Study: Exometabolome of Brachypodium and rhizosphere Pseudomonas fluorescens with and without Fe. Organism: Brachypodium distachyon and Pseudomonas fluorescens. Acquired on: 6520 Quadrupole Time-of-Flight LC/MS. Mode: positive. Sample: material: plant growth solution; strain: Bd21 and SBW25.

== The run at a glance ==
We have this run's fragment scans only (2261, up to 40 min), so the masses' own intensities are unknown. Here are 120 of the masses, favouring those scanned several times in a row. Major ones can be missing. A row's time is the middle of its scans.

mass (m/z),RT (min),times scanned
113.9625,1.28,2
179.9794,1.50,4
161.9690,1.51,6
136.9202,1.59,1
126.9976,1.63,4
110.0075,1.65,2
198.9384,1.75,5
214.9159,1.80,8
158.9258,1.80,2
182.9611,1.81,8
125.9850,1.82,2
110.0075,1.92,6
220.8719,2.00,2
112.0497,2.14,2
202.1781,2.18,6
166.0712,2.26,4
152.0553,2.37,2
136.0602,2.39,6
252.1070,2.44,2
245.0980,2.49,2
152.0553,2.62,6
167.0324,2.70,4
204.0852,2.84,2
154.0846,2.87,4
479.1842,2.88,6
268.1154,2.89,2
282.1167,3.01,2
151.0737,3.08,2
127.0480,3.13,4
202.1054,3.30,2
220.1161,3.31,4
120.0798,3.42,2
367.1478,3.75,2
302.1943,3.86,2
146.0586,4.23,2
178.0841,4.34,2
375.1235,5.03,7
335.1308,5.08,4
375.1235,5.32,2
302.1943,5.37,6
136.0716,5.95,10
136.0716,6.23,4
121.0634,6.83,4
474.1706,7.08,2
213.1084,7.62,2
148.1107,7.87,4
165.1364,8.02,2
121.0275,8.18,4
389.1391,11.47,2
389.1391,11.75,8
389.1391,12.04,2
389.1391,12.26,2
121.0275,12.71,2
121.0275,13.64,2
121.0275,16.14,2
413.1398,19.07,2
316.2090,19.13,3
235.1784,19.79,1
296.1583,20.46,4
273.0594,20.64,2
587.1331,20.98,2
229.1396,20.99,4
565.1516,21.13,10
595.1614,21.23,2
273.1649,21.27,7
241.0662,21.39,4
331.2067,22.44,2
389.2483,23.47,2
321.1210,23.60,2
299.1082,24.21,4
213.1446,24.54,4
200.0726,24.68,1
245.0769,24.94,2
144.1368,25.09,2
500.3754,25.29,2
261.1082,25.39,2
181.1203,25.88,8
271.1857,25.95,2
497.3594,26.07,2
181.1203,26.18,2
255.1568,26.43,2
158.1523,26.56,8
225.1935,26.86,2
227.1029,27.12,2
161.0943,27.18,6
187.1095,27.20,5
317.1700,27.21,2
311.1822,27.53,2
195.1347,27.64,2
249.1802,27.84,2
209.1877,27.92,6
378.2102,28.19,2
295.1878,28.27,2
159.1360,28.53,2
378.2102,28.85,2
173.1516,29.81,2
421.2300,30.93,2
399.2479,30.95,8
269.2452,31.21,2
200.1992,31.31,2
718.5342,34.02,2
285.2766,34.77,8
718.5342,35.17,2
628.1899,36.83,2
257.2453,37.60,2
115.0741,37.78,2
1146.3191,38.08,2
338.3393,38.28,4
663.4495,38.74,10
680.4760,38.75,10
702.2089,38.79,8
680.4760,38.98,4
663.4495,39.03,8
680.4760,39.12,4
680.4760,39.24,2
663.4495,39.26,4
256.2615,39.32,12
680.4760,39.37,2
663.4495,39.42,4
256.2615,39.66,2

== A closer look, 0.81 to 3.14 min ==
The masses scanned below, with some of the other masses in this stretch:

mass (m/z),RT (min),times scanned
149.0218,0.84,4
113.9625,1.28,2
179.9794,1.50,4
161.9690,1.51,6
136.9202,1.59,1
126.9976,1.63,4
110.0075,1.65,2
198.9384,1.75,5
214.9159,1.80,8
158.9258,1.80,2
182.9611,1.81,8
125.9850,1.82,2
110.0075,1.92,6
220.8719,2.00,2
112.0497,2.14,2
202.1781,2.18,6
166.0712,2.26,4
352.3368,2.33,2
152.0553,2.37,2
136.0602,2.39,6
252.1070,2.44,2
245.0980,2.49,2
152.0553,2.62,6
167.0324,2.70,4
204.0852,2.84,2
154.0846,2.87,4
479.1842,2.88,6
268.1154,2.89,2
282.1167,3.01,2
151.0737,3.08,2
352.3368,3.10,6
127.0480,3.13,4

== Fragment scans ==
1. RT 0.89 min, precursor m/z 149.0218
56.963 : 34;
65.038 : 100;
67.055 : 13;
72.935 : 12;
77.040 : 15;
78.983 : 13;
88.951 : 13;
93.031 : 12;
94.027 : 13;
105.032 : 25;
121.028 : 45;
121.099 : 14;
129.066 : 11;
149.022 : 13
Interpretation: Composition C8H5O3+; not identified further. (p = 0.98).
Peaks:
- 149.022 C8H5O3+ precursor
- 121.028 C7H5O2+ (loss of CO)
- 105.032 C7H5O+ (loss of CO2)
- 65.038 C5H5+ (loss of C3O3)

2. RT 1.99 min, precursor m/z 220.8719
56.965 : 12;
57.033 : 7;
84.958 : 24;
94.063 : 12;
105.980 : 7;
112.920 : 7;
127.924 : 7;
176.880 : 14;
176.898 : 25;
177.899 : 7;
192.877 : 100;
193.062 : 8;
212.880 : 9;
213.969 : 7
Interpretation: Neutral losses: CO to 192.877.

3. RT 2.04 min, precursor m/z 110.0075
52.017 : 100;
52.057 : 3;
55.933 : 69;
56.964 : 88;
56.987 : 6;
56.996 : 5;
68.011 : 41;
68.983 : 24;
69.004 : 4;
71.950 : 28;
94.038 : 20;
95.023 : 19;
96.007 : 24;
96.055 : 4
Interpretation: Reads as inorganic or metal-containing ion. This scan alone may not settle the call. (p = 0.78)

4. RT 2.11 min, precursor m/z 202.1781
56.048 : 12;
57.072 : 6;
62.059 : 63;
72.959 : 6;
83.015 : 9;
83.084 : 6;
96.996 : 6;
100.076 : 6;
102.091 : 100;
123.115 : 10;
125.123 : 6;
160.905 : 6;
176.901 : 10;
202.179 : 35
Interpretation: [M+H]+ of C11H23NO2, probably 4-Hydroxy-1-(2-hydroxyethyl)-2,2,6,6-tetramethylpiperidine, CC1(C)CC(O)CC(C)(C)N1CCO. This scan alone may not settle the call. (p = 0.77).
Peaks:
- 202.179 C11H24NO2+ precursor
- 123.115 C9H15+
- 102.091 C5H12NO+ (loss of C6H12O)
- 100.076 C5H10NO+ (loss of C6H14O)
- 83.084 C6H11+ (loss of C5H13NO2)
- 62.059 C2H8NO+ (loss of C9H16O)
- 56.048 C3H6N+ (loss of C8H18O2)
Possible structures for C11H23NO2 [M+H]+ (probability):
- 0.77 4-Hydroxy-1-(2-hydroxyethyl)-2,2,6,6-tetramethylpiperidine, CC1(C)CC(O)CC(C)(C)N1CCO
- 0.23 something else

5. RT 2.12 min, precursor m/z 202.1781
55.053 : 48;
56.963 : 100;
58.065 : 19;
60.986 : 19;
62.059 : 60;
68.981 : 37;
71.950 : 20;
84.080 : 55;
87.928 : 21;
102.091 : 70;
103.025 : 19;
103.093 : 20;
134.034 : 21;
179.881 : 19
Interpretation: Best ion formula, uncertain: C11H24NO2+. Much of the strong signal is not assigned to this ion.

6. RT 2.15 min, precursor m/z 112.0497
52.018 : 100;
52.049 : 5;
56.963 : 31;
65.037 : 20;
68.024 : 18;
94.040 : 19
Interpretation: Tentatively Cytosine, N=c1ccnc(O)[nH]1 (C4H5N3O, [M+H]+). (p = 0.55).
Peaks:
- 94.040 C4H4N3+ (loss of H2O)
- 52.018 C3H2N+ (loss of CH4N2O)
Possible structures for C4H5N3O [M+H]+ (probability):
- 0.55 Cytosine, N=c1ccnc(O)[nH]1
- 0.08 Isocytosine, Nc1nc(=O)cc[nH]1
- 0.37 something else

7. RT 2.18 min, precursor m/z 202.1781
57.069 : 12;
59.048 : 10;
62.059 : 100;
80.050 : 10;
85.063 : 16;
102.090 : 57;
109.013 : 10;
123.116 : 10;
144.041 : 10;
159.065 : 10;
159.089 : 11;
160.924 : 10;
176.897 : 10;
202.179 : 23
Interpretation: [M+H]+ of C11H23NO2, probably 4-Hydroxy-1-(2-hydroxyethyl)-2,2,6,6-tetramethylpiperidine, CC1(C)CC(O)CC(C)(C)N1CCO. (p = 0.83).
Peaks:
- 202.179 C11H24NO2+ precursor
- 123.116 C9H15+
- 102.090 C5H12NO+ (loss of C6H12O)
- 85.063 C5H9O+ (loss of C6H15NO)
- 80.050 C5H6N+
- 62.059 C2H8NO+ (loss of C9H16O)
- 59.048 C3H7O+ (loss of C8H17NO)
- 57.069 C4H9+ (loss of C7H15NO2)
Possible structures for C11H23NO2 [M+H]+ (probability):
- 0.83 4-Hydroxy-1-(2-hydroxyethyl)-2,2,6,6-tetramethylpiperidine, CC1(C)CC(O)CC(C)(C)N1CCO
- 0.17 something else

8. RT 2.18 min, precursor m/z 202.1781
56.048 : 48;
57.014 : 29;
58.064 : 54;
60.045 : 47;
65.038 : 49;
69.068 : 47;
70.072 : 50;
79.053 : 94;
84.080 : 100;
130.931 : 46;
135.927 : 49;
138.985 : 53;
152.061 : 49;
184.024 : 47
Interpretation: C11H24NO2+; most likely C11H23NO2 as [M+H]+. No structure assigned. Much of the strong signal is not assigned to this ion.

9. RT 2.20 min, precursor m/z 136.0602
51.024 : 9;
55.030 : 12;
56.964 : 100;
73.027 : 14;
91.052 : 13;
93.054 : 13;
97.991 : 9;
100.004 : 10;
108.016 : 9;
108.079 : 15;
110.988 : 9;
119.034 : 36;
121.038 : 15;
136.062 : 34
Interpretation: Best ion formula, uncertain: C5H6N5+. Much of the strong signal is not assigned to this ion.

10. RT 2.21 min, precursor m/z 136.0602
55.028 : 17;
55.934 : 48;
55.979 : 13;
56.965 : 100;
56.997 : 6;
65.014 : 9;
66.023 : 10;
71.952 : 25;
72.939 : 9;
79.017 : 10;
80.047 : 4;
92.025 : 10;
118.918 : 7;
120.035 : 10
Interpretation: Composition C5H6N5+; not identified further. This scan alone may not settle the call. Much of the strong signal is not assigned to this ion.

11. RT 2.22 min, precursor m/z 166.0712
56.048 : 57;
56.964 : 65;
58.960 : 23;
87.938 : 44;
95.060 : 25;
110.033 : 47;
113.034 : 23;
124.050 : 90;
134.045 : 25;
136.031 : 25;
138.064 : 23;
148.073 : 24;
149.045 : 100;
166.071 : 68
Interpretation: C6H8N5O+; most likely C6H7N5O as [M+H]+. No structure assigned. Much of the strong signal is not assigned to this ion.

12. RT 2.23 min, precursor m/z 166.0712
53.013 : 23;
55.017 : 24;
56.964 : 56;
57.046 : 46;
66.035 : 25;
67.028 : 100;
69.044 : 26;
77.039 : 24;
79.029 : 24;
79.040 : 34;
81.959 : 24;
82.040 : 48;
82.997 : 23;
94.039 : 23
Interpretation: C6H8N5O+; most likely C6H7N5O as [M+H]+. No structure assigned. (p = 1.00).
Peaks:
- 94.039 C4H4N3+ (loss of C2H4N2O)
- 82.040 C3H4N3+ (loss of C3H4N2O)
- 79.029 C4H3N2+ (loss of C2H5N3O)
- 69.044 C3H5N2+ (loss of C3H3N3O)
- 67.028 C3H3N2+ (loss of C3H5N3O)
- 55.017 C3H3O+ (loss of C3H5N5)
- 53.013 C2HN2+ (loss of C4H7N3O)
Possible structures for C6H7N5O [M+H]+ (probability):
- 0.24 O6-MeG, COc1nc(N)nc2nc[nH]c12
- 0.04 6-amino-7-methyl-8,9-dihydro-7H-purin-8-one, Cn1c(=O)[nH]c2ncnc(N)c21
- 0.72 something else

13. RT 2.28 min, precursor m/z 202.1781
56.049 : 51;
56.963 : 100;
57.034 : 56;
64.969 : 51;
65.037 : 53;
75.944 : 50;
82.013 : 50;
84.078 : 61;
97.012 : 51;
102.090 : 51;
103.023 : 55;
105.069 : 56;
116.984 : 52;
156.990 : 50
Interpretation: Best ion formula, uncertain: C11H24NO2+. Much of the strong signal is not assigned to this ion.

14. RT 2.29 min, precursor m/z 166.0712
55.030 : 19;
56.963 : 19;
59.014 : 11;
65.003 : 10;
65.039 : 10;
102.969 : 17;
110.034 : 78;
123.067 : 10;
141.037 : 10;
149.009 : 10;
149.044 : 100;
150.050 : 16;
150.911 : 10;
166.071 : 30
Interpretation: C6H8N5O+; most likely C6H7N5O as [M+H]+. No structure assigned. (p = 0.99).
Peaks:
- 166.071 C6H8N5O+ precursor
- 149.044 C6H5N4O+ (loss of NH3)
- 110.034 C4H4N3O+ (loss of C2H4N2)
Possible structures for C6H7N5O [M+H]+ (probability):
- 0.24 1-Methylguanine, Cn1c(N)nc2nc[nH]c2c1=O
- 0.07 7-MeG, Cn1cnc2nc(N)nc(O)c21
- 0.07 2-amino-7,8-dihydro-3H-pteridin-4-one, Nc1nc2c(c(=O)[nH]1)N=CCN2
- 0.04 Cn1c(O)nc(N)c2ncnc1-2 (in silico)
- 0.58 something else

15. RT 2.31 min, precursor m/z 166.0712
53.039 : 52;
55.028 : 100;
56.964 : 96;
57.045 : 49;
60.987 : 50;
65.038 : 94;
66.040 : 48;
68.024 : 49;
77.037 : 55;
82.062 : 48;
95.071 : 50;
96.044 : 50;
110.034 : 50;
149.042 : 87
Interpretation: C6H8N5O+; most likely C6H7N5O as [M+H]+. No structure assigned. (p = 0.96).
Peaks:
- 110.034 C4H4N3O+ (loss of C2H4N2)
- 57.045 C2H5N2+ (loss of C4H3N3O)
- 55.028 C2H3N2+ (loss of C4H5N3O)
Possible structures for C6H7N5O [M+H]+ (probability):
- 0.17 Cn1c(=O)[nH]c2[nH]cnc2c1=N
- 0.09 1-Methylguanine, Cn1c(N)nc2nc[nH]c2c1=O
- 0.06 2-amino-7,8-dihydro-3H-pteridin-4-one, Nc1nc2c(c(=O)[nH]1)N=CCN2
- 0.68 something else

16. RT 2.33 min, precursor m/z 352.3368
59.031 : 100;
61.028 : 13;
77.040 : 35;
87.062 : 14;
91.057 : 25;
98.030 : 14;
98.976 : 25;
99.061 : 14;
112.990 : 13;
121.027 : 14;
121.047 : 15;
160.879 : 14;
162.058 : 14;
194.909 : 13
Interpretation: Fragments with one fitting formula: 61.028 C2H5O2+.

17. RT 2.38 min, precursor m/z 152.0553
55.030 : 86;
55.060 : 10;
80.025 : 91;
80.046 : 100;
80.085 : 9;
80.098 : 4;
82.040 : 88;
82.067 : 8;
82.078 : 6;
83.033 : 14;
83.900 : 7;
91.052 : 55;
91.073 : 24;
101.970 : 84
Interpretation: Composition C5H6N5O+; not identified further. Much of the strong signal is not assigned to this ion.

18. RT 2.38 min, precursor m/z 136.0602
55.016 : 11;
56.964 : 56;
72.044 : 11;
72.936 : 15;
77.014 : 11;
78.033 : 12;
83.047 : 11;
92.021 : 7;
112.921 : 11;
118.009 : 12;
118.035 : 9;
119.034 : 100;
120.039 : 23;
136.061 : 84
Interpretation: Best ion formula, uncertain: C5H6N5+.

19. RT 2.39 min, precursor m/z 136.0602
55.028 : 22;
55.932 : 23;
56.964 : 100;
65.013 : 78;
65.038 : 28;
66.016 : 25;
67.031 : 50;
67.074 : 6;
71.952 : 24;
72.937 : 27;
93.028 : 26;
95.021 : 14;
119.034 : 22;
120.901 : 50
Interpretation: Best ion formula, uncertain: C5H6N5+. Much of the strong signal is not assigned to this ion.

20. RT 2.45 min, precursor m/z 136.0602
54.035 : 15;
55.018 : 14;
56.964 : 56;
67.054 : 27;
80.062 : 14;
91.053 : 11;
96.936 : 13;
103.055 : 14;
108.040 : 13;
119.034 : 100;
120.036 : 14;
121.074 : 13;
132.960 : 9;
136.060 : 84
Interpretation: Best ion formula, uncertain: C5H6N5+.

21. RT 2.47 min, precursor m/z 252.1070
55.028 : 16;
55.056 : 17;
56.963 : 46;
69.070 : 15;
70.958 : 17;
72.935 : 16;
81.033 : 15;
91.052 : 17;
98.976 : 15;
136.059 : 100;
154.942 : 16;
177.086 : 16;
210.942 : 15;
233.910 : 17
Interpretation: C10H14N5O3+; most likely C10H13N5O3 as [M+H]+. No structure assigned. Much of the strong signal is not assigned to this ion.

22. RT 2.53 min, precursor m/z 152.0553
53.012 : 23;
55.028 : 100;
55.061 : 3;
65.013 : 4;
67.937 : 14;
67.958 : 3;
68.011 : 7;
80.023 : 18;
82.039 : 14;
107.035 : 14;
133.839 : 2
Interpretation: Composition C5H6N5O+; not identified further. (p = 1.00). Class: Imidazopyrimidines.
Peaks:
- 107.035 C4H3N4+ (loss of CH3NO)
- 82.039 C3H4N3+ (loss of C2H2N2O)
- 80.023 C3H2N3+ (loss of C2H4N2O)
- 55.028 C2H3N2+ (loss of C3H3N3O)
- 53.012 C2HN2+ (loss of C3H5N3O)

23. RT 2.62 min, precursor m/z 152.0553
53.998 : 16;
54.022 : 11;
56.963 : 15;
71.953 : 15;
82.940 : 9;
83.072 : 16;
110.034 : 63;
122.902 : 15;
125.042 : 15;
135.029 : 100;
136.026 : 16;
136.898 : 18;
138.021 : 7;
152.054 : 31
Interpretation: Composition C5H6N5O+; not identified further. (p = 0.99). Class: Imidazopyrimidines.
Peaks:
- 152.054 C5H6N5O+ precursor
- 135.029 C5H3N4O+ (loss of NH3)
- 110.034 C4H4N3O+ (loss of CH2N2)
- 53.998 C2NO+ (loss of C3H6N4)

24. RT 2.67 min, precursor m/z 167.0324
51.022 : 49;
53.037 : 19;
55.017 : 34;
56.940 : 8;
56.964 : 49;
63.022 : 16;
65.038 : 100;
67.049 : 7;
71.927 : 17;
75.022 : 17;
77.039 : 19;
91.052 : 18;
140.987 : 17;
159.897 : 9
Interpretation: C8H7O4+; most likely C8H6O4 as [M+H]+. No structure assigned. This scan alone may not settle the call. (p = 0.74).
Peaks:
- 77.039 C6H5+ (loss of C2H2O4)
- 65.038 C5H5+ (loss of C3H2O4)
- 63.022 C5H3+ (loss of C3H4O4)
- 55.017 C3H3O+ (loss of C5H4O3)
- 53.037 C4H5+ (loss of C4H2O4)
- 51.022 C4H3+ (loss of C4H4O4)

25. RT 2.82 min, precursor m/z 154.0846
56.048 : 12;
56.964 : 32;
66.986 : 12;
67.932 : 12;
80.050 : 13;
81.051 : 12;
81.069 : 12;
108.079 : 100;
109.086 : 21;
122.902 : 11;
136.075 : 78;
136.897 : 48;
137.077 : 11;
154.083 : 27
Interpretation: Composition C8H12NO2+; not identified further. (p = 0.99).
Peaks:
- 154.083 C8H12NO2+ precursor
- 136.075 C8H10NO+ (loss of H2O)
- 108.079 C7H10N+ (loss of CH2O2)
- 81.069 C6H9+ (loss of C2H3NO2)
- 56.048 C3H6N+ (loss of C5H6O2)

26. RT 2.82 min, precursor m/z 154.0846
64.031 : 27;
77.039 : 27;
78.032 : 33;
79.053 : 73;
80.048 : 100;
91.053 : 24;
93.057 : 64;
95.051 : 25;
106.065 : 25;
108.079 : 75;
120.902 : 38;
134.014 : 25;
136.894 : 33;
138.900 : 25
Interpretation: Composition C8H12NO2+; not identified further. (p = 1.00).
Peaks:
- 108.079 C7H10N+ (loss of CH2O2)
- 106.065 C7H8N+ (loss of CH4O2)
- 93.057 C6H7N+•
- 91.053 C7H7+ (loss of CH5NO2)
- 80.048 C5H6N+ (loss of C3H6O2)
- 79.053 C6H7+ (loss of C2H5NO2)
- 64.031 C5H4+•

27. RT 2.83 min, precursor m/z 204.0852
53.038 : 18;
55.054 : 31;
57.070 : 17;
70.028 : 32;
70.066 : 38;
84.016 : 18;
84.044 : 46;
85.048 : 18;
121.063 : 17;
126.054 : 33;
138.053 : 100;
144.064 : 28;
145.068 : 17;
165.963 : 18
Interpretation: Composition C8H14NO5+; not identified further. (p = 0.98).
Peaks:
- 144.064 C6H10NO3+ (loss of C2H4O2)
- 138.053 C7H8NO2+
- 126.054 C6H8NO2+ (loss of C2H6O3)
- 84.044 C4H6NO+ (loss of C4H8O4)
- 70.028 C3H4NO+ (loss of C5H10O4)
- 57.070 C4H9+ (loss of C4H5NO5)
- 55.054 C4H7+ (loss of C4H7NO5)
- 53.038 C4H5+ (loss of C4H9NO5)
Possible structures (probability):
- 0.06 N-acetylglucosamine, CC(=O)NC1C(O)OC(CO)C(O)C1O as [M+H-H2O]+
- 0.04 CC(=O)NC1C(O)C(O)OC(CO)C1O as [M+H-H2O]+
- 0.04 2-Acetamidoglucal, CC(=O)NC1=COC(CO)C(O)C1O as [M+H]+
- 0.86 something else

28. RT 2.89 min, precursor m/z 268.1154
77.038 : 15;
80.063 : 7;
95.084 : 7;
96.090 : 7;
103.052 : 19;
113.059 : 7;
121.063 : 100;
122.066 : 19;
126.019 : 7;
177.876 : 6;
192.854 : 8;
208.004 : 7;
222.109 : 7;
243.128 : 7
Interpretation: Composition C13H18NO5+; not identified further. (p = 0.92).
Peaks:
- 222.109 C12H16NO3+ (loss of CH2O2)
- 121.063 C8H9O+ (loss of C5H9NO4)
- 113.059 C6H9O2+ (loss of C7H9NO3)
- 103.052 C8H7+ (loss of C5H11NO5)
- 95.084 C7H11+ (loss of C6H7NO5)
- 77.038 C6H5+ (loss of C7H13NO5)

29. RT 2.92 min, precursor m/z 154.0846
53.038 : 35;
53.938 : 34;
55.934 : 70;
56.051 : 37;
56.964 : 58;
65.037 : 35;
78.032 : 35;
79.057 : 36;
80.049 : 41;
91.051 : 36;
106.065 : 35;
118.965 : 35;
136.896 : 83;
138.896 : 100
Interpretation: Composition C8H12NO2+; not identified further. Much of the strong signal is not assigned to this ion.

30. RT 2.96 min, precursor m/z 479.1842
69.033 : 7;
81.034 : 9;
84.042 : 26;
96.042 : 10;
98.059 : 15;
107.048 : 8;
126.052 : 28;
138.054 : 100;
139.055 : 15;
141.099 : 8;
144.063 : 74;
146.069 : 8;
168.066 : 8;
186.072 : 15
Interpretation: Composition C19H31N2O12+; not identified further. This scan alone may not settle the call.

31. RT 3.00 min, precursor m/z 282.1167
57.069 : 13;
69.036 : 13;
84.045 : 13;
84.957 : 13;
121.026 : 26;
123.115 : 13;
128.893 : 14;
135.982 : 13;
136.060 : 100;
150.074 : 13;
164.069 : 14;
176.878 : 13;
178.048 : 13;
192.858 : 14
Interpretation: Best ion formula, uncertain: C11H16N5O4+. (p = 0.69).
Peaks:
- 178.048 C9H8NO3+ (loss of C2H8N4O)
- 164.069 C9H10NO2+ (loss of C2H6N4O2)
- 150.074 C5H12NO4+ (loss of C6H4N4)
- 136.060 C5H6N5+ (loss of C6H10O4)
- 121.026 C5H3N3O+•
- 57.069 C4H9+

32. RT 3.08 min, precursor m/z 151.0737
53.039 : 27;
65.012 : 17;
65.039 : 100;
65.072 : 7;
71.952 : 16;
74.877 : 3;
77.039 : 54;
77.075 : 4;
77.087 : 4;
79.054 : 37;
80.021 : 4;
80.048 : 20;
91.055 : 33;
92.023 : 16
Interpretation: Composition C9H11O2+; not identified further. (p = 0.94).
Peaks:
- 79.054 C6H7+ (loss of C3H4O2)
- 77.039 C6H5+ (loss of C3H6O2)
- 65.039 C5H5+ (loss of C4H6O2)
- 53.039 C4H5+ (loss of C5H6O2)

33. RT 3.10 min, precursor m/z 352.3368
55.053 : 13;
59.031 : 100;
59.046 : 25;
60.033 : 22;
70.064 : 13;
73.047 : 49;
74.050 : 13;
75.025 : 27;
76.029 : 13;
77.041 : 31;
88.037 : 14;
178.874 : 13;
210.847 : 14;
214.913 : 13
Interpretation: Fragments with one fitting formula: 70.064 C4H8N+, 55.053 C4H7+.

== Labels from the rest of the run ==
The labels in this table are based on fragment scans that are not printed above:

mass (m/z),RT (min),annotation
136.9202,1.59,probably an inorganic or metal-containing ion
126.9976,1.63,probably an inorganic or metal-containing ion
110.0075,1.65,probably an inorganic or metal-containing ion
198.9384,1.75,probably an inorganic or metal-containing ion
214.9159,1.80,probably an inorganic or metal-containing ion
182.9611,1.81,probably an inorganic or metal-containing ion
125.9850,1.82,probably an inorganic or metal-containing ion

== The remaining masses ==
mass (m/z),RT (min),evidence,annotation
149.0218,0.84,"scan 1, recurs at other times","C8H5O3+ (perhaps background, or a peak's tail)"
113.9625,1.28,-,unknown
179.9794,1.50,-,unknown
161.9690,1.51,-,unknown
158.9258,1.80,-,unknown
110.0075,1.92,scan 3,probably an inorganic or metal-containing ion
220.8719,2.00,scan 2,unknown
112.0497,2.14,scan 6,"tentatively Cytosine, C4H5N3O [M+H]+"
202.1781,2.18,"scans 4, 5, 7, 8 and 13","likely 4-Hydroxy-1-(2-hydroxyethyl)-2,2,6,6-tetramethylpiperidine, C11H23NO2 [M+H]+, usually a lab contaminant"
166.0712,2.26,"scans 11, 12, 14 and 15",probably C6H7N5O [M+H]+ (the spectrum may be mixed)
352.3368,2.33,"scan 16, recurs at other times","unknown (perhaps background, or a peak's tail)"
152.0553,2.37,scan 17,probably C5H6N5O+ (the spectrum may be mixed)
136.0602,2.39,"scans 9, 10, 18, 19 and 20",tentatively C5H6N5+ (the spectrum may be mixed)
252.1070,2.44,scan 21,probably C10H13N5O3 [M+H]+ (the spectrum may be mixed)
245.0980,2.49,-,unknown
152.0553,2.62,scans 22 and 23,C5H6N5O+
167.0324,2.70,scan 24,probably C8H6O4 [M+H]+
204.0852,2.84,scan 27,C8H14NO5+
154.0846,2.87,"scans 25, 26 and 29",C8H12NO2+
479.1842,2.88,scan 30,probably C19H31N2O12+
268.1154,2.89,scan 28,C13H18NO5+
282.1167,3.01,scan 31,tentatively C11H16N5O4+
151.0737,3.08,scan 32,C9H11O2+
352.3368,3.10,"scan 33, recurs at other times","unknown (perhaps background, or a peak's tail)"
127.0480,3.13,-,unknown